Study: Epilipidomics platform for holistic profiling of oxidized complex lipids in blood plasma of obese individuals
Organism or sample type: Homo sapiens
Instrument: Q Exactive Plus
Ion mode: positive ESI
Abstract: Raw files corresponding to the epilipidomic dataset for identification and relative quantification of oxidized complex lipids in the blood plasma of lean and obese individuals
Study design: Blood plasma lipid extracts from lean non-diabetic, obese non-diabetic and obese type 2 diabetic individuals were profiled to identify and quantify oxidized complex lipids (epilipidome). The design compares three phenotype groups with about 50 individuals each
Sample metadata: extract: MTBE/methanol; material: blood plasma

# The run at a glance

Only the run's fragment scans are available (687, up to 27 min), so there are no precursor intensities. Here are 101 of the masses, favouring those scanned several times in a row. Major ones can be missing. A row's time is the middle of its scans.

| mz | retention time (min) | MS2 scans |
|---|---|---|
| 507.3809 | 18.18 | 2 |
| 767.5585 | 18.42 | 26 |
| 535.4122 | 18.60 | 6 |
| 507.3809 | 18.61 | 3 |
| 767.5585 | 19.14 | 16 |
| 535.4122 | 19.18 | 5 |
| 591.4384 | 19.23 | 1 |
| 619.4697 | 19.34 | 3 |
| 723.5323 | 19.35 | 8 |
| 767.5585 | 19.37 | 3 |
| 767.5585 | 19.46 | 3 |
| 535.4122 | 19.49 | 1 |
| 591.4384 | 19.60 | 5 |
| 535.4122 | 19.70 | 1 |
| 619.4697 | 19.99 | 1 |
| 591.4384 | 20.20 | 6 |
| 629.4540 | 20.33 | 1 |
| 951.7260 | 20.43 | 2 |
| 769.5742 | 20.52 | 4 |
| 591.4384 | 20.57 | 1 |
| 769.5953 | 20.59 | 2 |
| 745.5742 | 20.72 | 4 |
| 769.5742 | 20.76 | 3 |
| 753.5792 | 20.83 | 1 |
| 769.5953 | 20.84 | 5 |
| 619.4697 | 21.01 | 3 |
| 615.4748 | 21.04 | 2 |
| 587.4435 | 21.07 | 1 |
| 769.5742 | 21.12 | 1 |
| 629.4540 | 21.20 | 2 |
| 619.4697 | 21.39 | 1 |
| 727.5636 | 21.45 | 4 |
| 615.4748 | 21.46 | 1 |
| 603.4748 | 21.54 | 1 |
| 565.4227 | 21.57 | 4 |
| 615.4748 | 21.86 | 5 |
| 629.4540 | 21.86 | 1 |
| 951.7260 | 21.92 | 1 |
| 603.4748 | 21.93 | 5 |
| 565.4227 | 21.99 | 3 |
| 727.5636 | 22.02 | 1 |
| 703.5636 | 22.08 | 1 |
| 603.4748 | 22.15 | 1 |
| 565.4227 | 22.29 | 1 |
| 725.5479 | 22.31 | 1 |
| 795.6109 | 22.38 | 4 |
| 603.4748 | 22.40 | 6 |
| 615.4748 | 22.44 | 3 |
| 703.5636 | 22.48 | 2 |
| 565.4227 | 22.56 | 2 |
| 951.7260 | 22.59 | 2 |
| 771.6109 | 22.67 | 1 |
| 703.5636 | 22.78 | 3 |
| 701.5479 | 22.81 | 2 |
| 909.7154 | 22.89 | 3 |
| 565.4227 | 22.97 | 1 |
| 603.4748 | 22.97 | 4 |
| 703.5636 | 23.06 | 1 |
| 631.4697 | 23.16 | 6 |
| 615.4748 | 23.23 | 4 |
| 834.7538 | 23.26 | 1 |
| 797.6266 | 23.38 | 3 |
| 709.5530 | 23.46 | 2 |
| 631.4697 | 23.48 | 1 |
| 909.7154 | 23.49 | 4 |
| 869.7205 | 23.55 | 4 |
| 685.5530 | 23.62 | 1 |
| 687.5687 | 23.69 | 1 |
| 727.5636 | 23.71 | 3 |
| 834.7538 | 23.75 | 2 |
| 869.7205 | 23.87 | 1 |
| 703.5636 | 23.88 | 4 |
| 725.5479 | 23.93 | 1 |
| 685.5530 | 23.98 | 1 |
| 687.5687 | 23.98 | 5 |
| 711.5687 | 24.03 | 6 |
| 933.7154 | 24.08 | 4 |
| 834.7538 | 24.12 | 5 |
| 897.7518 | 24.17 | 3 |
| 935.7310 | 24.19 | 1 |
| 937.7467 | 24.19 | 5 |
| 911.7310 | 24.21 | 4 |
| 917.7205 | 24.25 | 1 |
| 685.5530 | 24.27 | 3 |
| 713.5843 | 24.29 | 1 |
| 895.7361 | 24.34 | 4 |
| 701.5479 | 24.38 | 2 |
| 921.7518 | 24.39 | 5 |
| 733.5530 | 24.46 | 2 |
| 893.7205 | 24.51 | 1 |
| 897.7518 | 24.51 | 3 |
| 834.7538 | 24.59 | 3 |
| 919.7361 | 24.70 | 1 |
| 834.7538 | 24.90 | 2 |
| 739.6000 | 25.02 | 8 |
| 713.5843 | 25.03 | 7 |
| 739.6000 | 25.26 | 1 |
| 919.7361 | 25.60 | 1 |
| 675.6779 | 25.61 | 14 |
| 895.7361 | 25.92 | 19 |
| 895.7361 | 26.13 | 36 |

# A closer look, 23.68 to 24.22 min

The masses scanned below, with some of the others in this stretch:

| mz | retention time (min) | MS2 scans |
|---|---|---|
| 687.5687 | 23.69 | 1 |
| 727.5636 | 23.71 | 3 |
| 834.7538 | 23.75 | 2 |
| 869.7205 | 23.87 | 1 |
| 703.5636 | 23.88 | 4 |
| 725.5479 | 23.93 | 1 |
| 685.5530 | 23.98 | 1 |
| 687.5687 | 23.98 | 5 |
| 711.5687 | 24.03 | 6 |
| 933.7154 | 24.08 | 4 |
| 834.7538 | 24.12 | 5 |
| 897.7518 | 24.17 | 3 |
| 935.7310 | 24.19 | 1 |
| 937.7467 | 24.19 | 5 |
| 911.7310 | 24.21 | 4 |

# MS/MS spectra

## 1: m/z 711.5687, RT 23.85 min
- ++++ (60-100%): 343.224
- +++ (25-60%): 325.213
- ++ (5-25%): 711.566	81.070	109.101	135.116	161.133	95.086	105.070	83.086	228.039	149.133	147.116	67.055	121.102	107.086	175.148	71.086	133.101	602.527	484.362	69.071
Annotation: Small ions: 161.133 C12H17+, 109.101 C8H13+, 107.086 C8H11+, 105.070 C8H9+, 95.086 C7H11+, 83.086 C6H11+, 81.070 C6H9+, 71.086 C5H11+, 69.071 C5H9+. No confident formula. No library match.

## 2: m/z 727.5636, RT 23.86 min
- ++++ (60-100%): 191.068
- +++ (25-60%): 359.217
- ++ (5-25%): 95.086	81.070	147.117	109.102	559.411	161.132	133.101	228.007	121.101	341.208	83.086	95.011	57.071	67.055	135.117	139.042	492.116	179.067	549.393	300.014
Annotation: Small ions: 109.102 C8H13+, 95.086 C7H11+, 83.086 C6H11+, 81.070 C6H9+, 67.055 C5H7+. No confident formula. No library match.

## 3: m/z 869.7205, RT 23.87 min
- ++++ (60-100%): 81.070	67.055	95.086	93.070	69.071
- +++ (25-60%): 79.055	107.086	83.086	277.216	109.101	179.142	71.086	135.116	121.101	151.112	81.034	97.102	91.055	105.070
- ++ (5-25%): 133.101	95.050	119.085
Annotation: Small ions: 109.101 C8H13+, 107.086 C8H11+, 105.070 C8H9+, 97.102 C7H13+, 95.086 C7H11+, 95.050 C6H7O+, 93.070 C7H9+, 91.055 C7H7+, 83.086 C6H11+, 81.070 C6H9+, 81.034 C5H5O+, 79.055 C6H7+, 71.086 C5H11+, 69.071 C5H9+, 67.055 C5H7+. No confident formula. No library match.

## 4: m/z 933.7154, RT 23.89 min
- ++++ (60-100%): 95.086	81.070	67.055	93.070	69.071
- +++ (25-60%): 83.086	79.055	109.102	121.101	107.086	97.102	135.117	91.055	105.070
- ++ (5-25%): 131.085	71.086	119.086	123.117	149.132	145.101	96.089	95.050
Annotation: Small ions: 123.117 C9H15+, 119.086 C9H11+, 109.102 C8H13+, 107.086 C8H11+, 105.070 C8H9+, 97.102 C7H13+, 95.086 C7H11+, 95.050 C6H7O+, 93.070 C7H9+, 91.055 C7H7+, 83.086 C6H11+, 81.070 C6H9+, 79.055 C6H7+, 71.086 C5H11+, 69.071 C5H9+, 67.055 C5H7+. No confident formula. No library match.

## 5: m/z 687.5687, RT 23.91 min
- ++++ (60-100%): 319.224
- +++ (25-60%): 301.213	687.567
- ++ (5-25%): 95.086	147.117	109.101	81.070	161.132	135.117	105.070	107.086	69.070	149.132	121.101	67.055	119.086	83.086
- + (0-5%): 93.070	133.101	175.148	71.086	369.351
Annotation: Tentative composition C45H76NaO3+.

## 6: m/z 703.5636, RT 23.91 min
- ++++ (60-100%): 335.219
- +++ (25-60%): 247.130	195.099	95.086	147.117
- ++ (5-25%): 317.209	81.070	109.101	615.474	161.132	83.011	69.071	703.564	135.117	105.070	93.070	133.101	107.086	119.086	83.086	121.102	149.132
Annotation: Tentative composition C45H76NaO4+.

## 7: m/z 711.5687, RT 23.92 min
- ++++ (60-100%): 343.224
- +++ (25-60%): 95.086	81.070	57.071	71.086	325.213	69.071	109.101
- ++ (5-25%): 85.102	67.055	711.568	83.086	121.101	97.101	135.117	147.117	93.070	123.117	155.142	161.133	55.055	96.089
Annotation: Tentative composition C47H76NaO3+.
Peak assignments:
- 711.568: C47H76NaO3+ precursor
- 161.133: C12H17+
- 147.117: C11H15+
- 123.117: C9H15+
- 109.101: C8H13+
- 97.101: C7H13+
- 95.086: C7H11+
- 93.070: C7H9+
- 85.102: C6H13+
- 83.086: C6H11+
- 81.070: C6H9+
- 71.086: C5H11+
- 69.071: C5H9+
- 67.055: C5H7+
- 57.071: C4H9+
- 55.055: C4H7+

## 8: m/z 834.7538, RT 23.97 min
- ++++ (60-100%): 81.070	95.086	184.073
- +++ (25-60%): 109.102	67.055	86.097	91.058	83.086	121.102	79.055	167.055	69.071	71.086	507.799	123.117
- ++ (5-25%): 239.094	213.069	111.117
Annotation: Small ions: 123.117 C9H15+, 109.102 C8H13+, 95.086 C7H11+, 86.097 C5H12N+, 83.086 C6H11+, 81.070 C6H9+, 79.055 C6H7+, 69.071 C5H9+, 67.055 C5H7+. No confident formula. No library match.

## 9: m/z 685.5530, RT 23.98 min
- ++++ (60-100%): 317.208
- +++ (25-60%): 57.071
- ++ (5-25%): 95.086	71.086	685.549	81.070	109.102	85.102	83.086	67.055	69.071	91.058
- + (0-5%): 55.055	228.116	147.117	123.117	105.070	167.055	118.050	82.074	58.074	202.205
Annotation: Likely formula C45H74O3 ([M+Na]+, ion C45H74NaO3+).

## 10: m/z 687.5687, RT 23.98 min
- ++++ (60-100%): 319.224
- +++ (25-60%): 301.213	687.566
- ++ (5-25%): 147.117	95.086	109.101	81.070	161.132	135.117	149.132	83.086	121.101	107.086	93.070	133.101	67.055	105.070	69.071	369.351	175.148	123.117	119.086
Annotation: Tentative composition C45H76NaO3+.

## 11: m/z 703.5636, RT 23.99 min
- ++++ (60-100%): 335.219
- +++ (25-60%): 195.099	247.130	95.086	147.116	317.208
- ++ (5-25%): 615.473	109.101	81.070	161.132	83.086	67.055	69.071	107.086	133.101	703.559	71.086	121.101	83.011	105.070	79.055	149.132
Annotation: Tentative composition C45H76NaO4+.

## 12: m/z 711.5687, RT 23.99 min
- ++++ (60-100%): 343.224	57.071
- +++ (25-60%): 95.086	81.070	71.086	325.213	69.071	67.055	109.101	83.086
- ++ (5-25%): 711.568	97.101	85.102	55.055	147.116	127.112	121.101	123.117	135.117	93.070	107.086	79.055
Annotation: Tentative composition C47H76NaO3+.
Peak assignments:
- 711.568: C47H76NaO3+ precursor
- 147.116: C11H15+
- 127.112: C8H15O+
- 123.117: C9H15+
- 109.101: C8H13+
- 107.086: C8H11+
- 97.101: C7H13+
- 95.086: C7H11+
- 93.070: C7H9+
- 85.102: C6H13+
- 83.086: C6H11+
- 81.070: C6H9+
- 79.055: C6H7+
- 71.086: C5H11+
- 69.071: C5H9+
- 67.055: C5H7+
- 57.071: C4H9+
- 55.055: C4H7+

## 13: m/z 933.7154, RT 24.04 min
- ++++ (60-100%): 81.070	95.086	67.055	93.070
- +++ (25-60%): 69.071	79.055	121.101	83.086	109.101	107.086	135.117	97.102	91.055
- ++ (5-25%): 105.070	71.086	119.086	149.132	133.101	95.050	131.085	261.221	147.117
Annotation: Small ions: 133.101 C10H13+, 119.086 C9H11+, 109.101 C8H13+, 107.086 C8H11+, 105.070 C8H9+, 97.102 C7H13+, 95.086 C7H11+, 95.050 C6H7O+, 93.070 C7H9+, 91.055 C7H7+, 83.086 C6H11+, 81.070 C6H9+, 79.055 C6H7+, 71.086 C5H11+, 69.071 C5H9+, 67.055 C5H7+. No confident formula. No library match.

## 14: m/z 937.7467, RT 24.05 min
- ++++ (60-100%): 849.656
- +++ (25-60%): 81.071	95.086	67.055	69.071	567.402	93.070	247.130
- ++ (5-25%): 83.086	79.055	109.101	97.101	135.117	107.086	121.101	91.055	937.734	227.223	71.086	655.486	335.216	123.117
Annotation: Tentative composition C57H102NaO8+.
Peak assignments:
- 123.117: C9H15+
- 109.101: C8H13+
- 107.086: C8H11+
- 97.101: C7H13+
- 95.086: C7H11+
- 93.070: C7H9+
- 91.055: C7H7+
- 83.086: C6H11+
- 81.071: C6H9+
- 79.055: C6H7+
- 71.086: C5H11+
- 69.071: C5H9+
- 67.055: C5H7+

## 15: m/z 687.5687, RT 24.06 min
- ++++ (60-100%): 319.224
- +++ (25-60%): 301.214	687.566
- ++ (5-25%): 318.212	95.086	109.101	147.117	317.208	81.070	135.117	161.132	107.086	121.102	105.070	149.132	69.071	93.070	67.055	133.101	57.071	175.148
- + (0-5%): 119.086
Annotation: Likely formula C45H76O3 ([M+Na]+, ion C45H76NaO3+).

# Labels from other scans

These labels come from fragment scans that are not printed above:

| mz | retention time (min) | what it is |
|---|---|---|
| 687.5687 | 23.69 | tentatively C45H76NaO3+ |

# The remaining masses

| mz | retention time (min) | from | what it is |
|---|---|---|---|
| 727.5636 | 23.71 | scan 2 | unknown |
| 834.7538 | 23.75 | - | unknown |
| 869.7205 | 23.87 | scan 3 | unknown |
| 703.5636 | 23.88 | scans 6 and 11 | tentatively C45H76NaO4+ |
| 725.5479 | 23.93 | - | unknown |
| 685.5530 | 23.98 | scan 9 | probably C45H74O3 [M+Na]+ |
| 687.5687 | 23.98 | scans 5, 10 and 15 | probably C45H76O3 [M+Na]+ |
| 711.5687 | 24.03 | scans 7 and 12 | tentatively C47H76NaO3+ |
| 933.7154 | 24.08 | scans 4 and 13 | unknown |
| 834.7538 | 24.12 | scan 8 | unknown |
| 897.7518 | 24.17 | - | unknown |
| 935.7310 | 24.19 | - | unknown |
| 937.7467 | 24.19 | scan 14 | tentatively C57H102NaO8+ |
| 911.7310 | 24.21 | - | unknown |